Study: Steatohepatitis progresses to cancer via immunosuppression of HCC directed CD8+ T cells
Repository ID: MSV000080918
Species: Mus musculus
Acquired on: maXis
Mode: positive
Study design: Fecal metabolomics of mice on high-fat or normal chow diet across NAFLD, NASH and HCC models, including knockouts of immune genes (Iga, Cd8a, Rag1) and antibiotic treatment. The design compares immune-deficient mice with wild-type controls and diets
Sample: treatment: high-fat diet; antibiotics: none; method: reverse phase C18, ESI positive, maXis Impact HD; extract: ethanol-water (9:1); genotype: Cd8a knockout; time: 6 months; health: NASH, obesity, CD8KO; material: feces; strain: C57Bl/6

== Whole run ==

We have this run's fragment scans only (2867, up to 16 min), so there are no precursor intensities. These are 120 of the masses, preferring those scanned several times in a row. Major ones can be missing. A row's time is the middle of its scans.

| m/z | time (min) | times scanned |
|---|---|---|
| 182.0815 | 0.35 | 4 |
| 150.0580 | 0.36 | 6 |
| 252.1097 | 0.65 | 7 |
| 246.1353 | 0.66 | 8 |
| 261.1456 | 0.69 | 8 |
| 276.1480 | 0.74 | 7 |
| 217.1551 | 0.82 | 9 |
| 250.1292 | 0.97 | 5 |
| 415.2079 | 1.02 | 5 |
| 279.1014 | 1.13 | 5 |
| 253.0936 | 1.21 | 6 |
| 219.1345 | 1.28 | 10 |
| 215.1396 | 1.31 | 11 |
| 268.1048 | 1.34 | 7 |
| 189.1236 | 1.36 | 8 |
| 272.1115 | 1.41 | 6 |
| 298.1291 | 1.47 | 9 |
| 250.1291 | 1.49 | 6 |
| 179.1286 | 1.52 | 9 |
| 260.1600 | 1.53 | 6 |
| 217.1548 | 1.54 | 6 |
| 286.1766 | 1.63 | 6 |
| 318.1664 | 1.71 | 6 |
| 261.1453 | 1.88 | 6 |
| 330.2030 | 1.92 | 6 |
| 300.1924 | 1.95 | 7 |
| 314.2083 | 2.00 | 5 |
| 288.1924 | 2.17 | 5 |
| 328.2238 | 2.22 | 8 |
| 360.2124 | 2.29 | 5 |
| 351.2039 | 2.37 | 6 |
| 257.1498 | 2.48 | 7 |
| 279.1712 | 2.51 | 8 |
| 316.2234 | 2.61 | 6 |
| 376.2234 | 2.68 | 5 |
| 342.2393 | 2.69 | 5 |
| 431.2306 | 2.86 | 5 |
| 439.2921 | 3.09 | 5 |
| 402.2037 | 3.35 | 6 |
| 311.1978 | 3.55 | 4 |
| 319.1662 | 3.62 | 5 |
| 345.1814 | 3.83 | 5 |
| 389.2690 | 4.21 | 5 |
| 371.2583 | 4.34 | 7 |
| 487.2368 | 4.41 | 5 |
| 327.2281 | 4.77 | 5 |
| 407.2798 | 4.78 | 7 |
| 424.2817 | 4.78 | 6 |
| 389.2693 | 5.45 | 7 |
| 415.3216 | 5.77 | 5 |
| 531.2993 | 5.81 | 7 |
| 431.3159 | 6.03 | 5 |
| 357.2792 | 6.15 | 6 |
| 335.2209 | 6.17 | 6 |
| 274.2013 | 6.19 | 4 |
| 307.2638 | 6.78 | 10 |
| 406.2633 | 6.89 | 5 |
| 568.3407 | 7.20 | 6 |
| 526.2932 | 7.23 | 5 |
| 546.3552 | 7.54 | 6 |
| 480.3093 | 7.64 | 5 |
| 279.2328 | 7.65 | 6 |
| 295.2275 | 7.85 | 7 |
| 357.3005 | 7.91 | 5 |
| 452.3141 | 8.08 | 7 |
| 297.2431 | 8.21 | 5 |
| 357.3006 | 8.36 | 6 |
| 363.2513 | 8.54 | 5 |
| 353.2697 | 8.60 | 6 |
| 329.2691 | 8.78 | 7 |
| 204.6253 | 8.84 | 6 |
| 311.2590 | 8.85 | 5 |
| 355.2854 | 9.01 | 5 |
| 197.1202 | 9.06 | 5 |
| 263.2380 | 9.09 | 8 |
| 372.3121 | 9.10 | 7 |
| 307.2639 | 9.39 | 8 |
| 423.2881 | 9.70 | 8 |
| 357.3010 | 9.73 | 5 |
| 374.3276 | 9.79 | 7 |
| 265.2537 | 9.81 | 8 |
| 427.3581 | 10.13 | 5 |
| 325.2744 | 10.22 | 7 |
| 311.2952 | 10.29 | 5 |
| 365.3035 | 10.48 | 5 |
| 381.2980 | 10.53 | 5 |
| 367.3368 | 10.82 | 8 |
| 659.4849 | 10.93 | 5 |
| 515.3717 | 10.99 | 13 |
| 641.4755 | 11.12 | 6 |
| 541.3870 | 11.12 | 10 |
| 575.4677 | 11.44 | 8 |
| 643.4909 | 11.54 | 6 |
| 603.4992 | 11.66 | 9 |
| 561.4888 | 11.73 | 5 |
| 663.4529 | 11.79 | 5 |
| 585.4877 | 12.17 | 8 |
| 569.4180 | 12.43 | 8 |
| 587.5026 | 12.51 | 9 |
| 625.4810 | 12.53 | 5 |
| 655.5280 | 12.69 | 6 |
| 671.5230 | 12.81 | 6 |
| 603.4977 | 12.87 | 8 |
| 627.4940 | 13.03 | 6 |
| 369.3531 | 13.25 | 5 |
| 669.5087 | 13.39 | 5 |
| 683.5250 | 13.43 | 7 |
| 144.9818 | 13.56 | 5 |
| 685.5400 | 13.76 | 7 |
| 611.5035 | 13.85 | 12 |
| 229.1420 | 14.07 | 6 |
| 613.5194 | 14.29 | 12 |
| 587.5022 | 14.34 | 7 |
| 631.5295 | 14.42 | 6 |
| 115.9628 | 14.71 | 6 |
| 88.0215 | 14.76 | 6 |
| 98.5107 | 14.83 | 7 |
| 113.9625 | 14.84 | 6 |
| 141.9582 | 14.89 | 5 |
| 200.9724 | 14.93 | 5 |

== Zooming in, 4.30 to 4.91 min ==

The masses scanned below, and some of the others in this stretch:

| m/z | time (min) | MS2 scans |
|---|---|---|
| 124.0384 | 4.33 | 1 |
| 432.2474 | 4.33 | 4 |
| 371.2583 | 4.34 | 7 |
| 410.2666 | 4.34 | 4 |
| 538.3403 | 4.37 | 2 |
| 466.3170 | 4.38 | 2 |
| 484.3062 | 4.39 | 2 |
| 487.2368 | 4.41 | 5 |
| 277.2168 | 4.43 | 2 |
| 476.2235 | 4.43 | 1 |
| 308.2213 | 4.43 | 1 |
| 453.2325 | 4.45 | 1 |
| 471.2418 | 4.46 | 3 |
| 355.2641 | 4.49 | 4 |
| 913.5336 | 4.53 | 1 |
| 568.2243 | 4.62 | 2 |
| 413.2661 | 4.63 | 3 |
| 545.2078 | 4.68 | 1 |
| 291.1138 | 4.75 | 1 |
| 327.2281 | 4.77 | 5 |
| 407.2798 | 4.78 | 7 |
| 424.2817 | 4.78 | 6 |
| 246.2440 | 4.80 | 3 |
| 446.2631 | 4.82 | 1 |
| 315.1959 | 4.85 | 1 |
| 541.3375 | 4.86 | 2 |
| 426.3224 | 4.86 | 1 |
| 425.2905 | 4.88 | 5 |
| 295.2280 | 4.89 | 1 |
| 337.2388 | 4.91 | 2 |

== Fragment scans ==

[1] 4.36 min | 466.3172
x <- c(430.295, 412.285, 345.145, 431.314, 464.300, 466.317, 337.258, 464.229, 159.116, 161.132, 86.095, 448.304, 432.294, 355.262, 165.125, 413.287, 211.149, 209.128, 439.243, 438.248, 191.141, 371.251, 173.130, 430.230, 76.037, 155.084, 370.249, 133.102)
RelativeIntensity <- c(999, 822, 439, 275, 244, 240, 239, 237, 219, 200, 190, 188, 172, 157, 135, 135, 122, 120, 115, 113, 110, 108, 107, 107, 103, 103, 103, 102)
C26H44NO6+; most likely C26H43NO6 as [M+H]+. No structure assigned.

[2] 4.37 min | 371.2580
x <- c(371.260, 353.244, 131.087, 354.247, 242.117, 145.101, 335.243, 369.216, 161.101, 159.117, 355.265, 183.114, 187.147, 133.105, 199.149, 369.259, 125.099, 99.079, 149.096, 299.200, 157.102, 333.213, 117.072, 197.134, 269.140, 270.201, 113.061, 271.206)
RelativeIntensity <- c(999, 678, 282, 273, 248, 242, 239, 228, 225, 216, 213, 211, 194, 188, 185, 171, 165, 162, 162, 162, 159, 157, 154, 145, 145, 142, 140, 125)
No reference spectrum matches. No confident formula. Losses from the precursor: H2O to 353.244. By mass alone: 149.096 C10H13O+, 145.101 C11H13+.

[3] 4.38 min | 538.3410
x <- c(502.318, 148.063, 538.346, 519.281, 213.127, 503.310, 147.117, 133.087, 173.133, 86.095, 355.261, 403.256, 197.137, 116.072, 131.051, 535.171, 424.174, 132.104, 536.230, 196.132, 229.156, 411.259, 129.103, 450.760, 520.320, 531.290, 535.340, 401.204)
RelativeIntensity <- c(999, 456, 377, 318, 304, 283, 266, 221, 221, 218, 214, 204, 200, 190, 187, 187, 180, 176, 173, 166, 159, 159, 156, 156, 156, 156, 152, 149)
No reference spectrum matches. No confident formula. Losses from the precursor: 2 H2O to 502.318. By mass alone: 147.117 C11H15+.

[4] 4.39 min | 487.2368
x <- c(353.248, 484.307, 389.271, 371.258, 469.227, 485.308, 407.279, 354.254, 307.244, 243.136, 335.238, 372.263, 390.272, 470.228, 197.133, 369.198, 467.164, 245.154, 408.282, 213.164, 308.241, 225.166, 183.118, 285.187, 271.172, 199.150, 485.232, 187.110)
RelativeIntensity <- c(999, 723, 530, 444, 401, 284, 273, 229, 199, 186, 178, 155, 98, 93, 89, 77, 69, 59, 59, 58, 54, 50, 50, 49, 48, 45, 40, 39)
Best ion formula, uncertain: C24H39O8S+.

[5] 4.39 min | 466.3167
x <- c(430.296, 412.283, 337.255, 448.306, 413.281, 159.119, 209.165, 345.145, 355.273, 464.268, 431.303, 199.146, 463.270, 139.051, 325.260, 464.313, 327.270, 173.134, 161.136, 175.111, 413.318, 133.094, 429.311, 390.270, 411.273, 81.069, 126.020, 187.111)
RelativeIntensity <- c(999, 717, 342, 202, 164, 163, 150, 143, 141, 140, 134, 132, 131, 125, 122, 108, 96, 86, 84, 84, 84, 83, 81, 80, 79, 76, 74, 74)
The ion is C26H44NO6+. Estimated probability 1.00. Likely class: Steroids and steroid derivatives.
Peaks:
  m/z 81.069 C6H9+
  m/z 175.111 C12H15O+
  m/z 187.111 C13H15O+
  m/z 199.146 C15H19+
  m/z 337.255 C17H37O6+
  m/z 411.273 C23H39O6+ (C3H5N lost)
  m/z 412.283 C26H38NO3+ (3 H2O lost)
  m/z 430.296 C26H40NO4+ (2 H2O lost)
  m/z 431.303 C26H41NO4+•
  m/z 448.306 C26H42NO5+ (H2O lost)

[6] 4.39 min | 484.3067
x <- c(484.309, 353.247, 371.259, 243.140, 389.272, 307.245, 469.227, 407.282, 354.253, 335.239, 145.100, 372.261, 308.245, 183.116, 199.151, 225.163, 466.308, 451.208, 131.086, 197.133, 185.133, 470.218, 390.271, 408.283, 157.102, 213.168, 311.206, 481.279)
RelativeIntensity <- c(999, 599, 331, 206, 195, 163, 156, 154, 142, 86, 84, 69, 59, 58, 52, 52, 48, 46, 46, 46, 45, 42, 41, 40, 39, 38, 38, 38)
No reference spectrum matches. No confident formula. By mass alone: 145.100 C11H13+, 131.086 C10H11+.

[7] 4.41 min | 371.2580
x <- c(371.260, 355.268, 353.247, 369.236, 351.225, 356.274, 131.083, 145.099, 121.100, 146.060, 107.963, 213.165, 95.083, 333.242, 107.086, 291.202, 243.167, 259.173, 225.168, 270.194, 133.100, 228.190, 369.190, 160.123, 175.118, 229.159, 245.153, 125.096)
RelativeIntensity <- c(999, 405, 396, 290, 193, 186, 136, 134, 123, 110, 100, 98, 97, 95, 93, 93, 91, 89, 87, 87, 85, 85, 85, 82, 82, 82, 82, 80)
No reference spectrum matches. No confident formula. Losses from the precursor: H2O to 353.247. By mass alone: 133.100 C10H13+, 125.096 C8H13O+, 121.100 C9H13+, 107.086 C8H11+.

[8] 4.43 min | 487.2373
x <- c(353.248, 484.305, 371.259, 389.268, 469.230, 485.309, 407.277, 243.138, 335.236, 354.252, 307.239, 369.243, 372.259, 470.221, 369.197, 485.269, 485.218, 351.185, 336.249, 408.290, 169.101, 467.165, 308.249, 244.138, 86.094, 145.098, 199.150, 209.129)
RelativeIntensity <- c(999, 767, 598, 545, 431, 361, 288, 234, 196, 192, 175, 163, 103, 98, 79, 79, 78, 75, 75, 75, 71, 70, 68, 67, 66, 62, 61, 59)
Best ion formula, uncertain: C24H39O8S+. Estimated probability 0.51.
Peaks:
  m/z 169.101 C13H13+
  m/z 199.150 C12H23S+
  m/z 243.138 C16H19O2+
  m/z 307.239 C23H31+
  m/z 353.248 C21H37O2S+
  m/z 369.243 C21H37O3S+
  m/z 371.259 C21H39O3S+
  m/z 389.268 C24H37O4+ (H2O4S lost)
  m/z 407.277 C24H39O5+ (SO3 lost)

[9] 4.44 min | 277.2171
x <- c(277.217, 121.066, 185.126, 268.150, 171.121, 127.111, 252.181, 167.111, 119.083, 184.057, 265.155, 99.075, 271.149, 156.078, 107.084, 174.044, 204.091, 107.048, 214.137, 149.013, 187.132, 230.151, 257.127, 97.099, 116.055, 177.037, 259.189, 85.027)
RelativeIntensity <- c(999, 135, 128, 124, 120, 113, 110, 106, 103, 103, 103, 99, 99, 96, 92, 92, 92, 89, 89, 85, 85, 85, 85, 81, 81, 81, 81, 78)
Best ion formula, uncertain: C18H29O2+.

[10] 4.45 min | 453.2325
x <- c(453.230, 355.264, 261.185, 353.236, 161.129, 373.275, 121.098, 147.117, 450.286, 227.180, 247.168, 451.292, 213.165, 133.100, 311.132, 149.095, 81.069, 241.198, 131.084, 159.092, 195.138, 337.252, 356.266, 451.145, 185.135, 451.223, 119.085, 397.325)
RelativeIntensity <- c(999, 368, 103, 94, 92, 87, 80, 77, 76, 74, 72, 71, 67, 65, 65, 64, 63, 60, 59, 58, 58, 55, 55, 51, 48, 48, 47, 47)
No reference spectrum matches. No confident formula. Losses from the precursor: SO3 to 373.275. By mass alone: 147.117 C11H15+, 133.100 C10H13+, 131.084 C10H11+, 119.085 C9H11+.

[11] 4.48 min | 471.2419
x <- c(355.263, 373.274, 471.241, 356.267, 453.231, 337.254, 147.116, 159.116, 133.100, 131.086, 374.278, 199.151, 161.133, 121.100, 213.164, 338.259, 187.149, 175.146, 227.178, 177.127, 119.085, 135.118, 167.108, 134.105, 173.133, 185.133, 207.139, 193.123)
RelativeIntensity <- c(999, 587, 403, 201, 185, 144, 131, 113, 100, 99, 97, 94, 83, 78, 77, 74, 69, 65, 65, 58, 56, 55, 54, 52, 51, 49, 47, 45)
Best ion formula, uncertain: C24H39O7S+. Estimated probability 0.78. Likely class: Steroids and steroid derivatives.
Peaks:
  m/z 119.085 C9H11+
  m/z 121.100 C9H13+
  m/z 131.086 C10H11+
  m/z 147.116 C11H15+
  m/z 159.116 C12H15+
  m/z 177.127 C12H17O+
  m/z 199.151 C12H23S+
  m/z 213.164 C16H21+
  m/z 227.178 C17H23+
  m/z 337.254 C21H37OS+
  m/z 355.263 C21H39O2S+
  m/z 453.231 C24H37O6S+ (H2O lost)
  m/z 471.241 C24H39O7S+ precursor

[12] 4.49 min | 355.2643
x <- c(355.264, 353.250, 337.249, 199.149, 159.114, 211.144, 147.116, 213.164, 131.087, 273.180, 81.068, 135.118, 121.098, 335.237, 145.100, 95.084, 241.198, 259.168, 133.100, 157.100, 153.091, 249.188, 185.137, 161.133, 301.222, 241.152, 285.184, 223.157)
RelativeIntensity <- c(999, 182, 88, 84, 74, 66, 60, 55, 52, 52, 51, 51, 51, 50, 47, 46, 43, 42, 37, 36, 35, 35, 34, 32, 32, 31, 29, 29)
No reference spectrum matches. No confident formula. By mass alone: 153.091 C9H13O2+, 147.116 C11H15+, 145.100 C11H13+, 133.100 C10H13+.

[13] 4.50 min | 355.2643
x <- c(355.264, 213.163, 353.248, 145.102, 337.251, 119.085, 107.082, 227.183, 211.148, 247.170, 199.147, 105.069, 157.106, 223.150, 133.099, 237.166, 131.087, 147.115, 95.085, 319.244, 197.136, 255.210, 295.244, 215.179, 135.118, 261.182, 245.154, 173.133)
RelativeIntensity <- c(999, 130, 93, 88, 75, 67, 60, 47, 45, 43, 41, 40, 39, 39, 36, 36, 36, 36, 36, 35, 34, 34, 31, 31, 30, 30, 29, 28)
The ion is C24H35O2+.

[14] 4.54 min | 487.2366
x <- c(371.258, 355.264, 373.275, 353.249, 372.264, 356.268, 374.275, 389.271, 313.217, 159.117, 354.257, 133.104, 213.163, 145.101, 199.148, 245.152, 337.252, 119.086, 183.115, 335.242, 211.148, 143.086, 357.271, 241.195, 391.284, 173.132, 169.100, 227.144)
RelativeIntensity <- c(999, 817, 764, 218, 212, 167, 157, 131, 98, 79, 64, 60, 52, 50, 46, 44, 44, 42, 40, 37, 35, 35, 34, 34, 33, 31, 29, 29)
C24H39O8S+; most likely C24H38O8S as [M+H]+. No structure assigned. Estimated probability 0.72. Likely class: Steroids and steroid derivatives.
Peaks:
  m/z 119.086 C9H11+
  m/z 133.104 C7H17S+
  m/z 145.101 C11H13+
  m/z 159.117 C12H15+
  m/z 199.148 C15H19+
  m/z 213.163 C16H21+
  m/z 245.152 C16H21O2+
  m/z 353.249 C21H37O2S+
  m/z 355.264 C21H39O2S+
  m/z 371.258 C21H39O3S+
Structure candidates for C24H38O8S [M+H]+, most likely first:
  CC(CCC(=O)O)C1CCC2C3C(OS(=O)(=O)O)CC4CC(=O)CCC4(C)C3CC(O)C12C 25%
  not listed 75%

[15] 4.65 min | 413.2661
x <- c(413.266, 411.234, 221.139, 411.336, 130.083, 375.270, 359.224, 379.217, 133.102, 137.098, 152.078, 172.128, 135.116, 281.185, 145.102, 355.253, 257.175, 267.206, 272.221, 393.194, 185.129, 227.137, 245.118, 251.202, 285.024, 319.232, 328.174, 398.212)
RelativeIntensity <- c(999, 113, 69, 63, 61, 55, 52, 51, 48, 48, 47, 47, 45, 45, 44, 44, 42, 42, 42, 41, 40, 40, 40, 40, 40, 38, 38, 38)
Best ion formula, uncertain: C24H38NaO4+.

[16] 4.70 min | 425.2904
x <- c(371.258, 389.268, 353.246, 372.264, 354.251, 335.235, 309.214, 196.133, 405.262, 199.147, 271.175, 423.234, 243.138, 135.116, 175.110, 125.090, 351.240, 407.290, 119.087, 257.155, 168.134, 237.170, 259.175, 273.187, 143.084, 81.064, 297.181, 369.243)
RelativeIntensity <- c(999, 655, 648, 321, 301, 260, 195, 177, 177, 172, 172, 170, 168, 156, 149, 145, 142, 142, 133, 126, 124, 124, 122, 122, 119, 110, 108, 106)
The ion is C24H41O6+.

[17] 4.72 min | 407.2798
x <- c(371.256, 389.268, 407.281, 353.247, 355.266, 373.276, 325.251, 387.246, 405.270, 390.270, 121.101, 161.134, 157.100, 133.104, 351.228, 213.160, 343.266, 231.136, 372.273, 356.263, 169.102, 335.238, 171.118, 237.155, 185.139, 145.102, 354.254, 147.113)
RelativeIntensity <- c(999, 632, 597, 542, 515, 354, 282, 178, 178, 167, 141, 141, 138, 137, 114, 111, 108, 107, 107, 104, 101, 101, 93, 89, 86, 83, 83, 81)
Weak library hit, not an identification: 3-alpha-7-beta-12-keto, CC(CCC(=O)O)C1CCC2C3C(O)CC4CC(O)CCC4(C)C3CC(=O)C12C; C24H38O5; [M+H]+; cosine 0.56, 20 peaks. Formula candidates: C24H39O5+, score 0.88. Top candidate: [M+H]+ of C24H38O5. Assuming C24H39O5+: fragment formulas: 389.268 C24H37O4+, 371.256 C24H35O3+, 353.247 C24H33O2+, 325.251 C23H33O+, 231.136 C15H19O2+, 157.100 C12H13+, 121.101 C9H13+. Losses from the precursor: H2O to 389.268, 2 H2O to 371.256, 3 H2O to 353.247.

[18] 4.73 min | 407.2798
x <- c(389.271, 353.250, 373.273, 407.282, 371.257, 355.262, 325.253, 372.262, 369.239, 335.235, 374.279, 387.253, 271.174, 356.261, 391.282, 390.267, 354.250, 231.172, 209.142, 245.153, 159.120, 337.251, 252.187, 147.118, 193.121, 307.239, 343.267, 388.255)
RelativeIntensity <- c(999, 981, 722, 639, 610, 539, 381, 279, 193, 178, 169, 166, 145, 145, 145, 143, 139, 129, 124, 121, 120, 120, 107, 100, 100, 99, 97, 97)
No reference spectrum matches. No confident formula. Losses from the precursor: 2 H2O to 371.257.

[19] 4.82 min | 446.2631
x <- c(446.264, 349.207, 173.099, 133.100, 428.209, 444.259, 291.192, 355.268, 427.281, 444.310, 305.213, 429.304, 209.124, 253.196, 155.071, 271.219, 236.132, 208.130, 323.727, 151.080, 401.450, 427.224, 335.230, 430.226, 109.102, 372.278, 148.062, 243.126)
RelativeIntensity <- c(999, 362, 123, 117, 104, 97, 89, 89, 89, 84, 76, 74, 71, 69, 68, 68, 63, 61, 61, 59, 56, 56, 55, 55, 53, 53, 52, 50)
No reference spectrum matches. No confident formula. By mass alone: 133.100 C10H13+, 109.102 C8H13+.

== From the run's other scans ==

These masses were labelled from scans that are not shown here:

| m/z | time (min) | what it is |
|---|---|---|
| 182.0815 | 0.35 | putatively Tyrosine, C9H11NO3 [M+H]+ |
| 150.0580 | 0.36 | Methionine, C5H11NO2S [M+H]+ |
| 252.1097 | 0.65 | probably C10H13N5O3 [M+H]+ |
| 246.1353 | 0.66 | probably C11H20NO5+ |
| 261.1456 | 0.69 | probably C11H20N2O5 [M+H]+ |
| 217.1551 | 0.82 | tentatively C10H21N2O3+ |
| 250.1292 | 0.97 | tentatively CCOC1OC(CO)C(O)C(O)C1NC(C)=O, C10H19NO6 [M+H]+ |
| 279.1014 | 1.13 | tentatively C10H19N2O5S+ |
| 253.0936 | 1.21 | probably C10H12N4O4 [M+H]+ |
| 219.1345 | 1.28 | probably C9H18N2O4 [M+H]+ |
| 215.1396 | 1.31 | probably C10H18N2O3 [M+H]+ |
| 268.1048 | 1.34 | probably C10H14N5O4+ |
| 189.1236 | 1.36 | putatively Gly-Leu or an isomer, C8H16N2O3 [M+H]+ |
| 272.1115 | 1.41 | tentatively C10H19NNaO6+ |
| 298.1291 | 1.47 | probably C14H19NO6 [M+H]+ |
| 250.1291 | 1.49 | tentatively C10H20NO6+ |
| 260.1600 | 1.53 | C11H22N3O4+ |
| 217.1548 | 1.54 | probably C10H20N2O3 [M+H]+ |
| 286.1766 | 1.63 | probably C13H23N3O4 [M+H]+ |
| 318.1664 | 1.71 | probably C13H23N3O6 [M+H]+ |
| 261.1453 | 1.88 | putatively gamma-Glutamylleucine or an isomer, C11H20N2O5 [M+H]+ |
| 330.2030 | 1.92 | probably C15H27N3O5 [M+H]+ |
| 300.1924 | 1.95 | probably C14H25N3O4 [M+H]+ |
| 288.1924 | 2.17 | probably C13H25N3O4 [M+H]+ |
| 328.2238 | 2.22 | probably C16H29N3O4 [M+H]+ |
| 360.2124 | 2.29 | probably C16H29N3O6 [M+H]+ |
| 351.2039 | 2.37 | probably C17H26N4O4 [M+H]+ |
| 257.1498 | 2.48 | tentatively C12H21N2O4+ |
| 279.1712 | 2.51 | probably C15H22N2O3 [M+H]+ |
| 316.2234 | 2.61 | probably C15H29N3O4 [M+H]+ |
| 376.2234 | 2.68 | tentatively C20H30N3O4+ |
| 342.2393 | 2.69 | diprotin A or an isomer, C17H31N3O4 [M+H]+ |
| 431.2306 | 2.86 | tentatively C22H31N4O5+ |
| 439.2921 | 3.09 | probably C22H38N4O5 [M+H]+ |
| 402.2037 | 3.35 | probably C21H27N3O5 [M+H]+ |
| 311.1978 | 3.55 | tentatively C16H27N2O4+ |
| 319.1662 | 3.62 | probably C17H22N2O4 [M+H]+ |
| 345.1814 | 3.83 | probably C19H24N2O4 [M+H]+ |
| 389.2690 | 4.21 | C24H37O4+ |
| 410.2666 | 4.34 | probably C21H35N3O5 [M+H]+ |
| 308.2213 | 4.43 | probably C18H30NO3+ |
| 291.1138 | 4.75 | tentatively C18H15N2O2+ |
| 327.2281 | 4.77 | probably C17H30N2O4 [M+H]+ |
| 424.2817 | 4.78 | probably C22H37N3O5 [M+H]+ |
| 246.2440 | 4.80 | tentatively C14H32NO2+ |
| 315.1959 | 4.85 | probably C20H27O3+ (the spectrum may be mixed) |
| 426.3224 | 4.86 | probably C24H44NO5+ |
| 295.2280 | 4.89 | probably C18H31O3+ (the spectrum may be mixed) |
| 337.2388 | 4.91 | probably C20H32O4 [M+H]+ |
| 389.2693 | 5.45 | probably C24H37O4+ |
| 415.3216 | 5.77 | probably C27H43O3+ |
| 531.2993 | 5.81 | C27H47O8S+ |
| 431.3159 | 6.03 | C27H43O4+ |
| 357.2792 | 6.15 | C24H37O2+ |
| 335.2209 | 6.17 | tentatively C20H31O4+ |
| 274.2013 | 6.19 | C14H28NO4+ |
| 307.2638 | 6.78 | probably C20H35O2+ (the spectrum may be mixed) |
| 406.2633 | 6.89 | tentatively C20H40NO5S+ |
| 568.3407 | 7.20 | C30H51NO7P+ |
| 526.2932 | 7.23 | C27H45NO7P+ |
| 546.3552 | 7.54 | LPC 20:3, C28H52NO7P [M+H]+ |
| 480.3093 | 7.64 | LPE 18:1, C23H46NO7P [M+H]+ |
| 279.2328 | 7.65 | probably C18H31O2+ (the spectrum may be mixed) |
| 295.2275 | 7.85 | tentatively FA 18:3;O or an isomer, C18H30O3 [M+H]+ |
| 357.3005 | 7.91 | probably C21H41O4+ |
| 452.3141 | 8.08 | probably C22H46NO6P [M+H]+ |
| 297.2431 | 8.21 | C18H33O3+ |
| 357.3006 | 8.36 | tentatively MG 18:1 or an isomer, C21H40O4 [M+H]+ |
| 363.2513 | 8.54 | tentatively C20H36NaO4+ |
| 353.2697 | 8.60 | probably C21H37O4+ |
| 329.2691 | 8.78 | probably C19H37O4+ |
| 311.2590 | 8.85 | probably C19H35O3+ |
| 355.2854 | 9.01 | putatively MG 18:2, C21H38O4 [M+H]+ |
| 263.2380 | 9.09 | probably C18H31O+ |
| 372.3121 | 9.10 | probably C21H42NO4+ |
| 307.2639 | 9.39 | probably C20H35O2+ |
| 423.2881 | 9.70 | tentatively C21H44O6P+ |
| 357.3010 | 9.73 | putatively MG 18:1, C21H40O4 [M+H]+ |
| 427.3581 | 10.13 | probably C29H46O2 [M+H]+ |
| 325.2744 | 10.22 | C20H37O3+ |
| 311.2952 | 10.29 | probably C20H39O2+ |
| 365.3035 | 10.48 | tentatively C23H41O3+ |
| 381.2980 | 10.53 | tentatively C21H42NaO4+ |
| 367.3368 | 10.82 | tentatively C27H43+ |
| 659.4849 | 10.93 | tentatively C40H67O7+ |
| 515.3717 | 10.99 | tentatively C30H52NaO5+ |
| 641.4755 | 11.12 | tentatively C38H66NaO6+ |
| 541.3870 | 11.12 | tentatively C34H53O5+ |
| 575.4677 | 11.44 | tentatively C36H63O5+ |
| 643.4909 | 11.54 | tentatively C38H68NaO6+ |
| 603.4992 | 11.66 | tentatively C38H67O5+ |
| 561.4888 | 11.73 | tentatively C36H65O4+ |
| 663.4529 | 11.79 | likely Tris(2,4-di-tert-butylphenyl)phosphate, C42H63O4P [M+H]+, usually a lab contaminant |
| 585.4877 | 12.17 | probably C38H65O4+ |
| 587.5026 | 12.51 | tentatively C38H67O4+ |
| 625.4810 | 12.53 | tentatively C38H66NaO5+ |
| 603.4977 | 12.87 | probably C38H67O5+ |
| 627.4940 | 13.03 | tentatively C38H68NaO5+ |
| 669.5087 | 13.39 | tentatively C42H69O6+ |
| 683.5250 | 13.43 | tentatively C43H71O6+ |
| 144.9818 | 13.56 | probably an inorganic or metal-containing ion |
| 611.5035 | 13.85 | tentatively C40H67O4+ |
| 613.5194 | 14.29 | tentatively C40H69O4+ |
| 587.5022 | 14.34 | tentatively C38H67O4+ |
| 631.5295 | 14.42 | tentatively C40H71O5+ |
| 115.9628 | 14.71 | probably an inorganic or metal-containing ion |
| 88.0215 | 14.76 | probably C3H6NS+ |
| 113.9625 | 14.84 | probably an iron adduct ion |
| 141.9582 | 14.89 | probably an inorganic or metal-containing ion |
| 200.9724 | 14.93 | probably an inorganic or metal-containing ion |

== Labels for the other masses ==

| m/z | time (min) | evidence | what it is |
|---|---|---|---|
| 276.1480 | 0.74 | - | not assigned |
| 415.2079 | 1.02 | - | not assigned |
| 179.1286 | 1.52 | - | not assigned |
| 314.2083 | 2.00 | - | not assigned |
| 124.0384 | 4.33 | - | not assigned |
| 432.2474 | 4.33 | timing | probably [M+Na]+ of the molecule that gives 410.2666 (C21H35N3O5) |
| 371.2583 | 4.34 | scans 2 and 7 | not assigned |
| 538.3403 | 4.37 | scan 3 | not assigned |
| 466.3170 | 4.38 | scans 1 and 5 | probably C26H43NO6 [M+H]+ |
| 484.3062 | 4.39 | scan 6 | not assigned |
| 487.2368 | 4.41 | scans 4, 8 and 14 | probably C24H38O8S [M+H]+ |
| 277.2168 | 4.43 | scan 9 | tentatively C18H29O2+ |
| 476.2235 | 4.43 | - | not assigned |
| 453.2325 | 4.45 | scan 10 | not assigned |
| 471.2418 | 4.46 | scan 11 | tentatively C24H39O7S+ |
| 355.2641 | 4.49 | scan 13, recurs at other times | probably C24H35O2+ (perhaps background, or a peak's tail) |
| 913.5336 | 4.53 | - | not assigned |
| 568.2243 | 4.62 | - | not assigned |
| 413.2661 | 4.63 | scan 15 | tentatively C24H38NaO4+ |
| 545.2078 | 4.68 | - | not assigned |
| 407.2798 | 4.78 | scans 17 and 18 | not assigned |
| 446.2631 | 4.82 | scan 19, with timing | probably [M+Na]+ of the molecule that gives 424.2817 (C22H37N3O5) |
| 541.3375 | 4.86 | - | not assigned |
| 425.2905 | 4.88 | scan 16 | probably C24H41O6+ |
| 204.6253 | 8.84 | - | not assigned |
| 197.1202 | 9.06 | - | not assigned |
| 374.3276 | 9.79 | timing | probably [M+NH4]+ of the molecule that gives 357.3010 (putatively MG 18:1) |
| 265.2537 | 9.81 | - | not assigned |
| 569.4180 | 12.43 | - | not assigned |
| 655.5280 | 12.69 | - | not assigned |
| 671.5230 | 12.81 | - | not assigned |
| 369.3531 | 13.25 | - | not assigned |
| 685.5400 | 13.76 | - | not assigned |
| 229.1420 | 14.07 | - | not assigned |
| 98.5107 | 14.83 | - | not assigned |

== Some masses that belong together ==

- At 4.34 min, 2 masses probably come from one molecule, C21H35N3O5: 410.2666 [M+H]+ and 432.2474 [M+Na]+.
- At 4.78 min, 2 masses probably come from one molecule, C22H37N3O5: 424.2817 [M+H]+ and 446.2631 [M+Na]+.
- At 9.73 min, 2 masses probably come from one molecule, putatively MG 18:1 (C21H40O4): 357.3010 [M+H]+ and 374.3276 [M+NH4]+.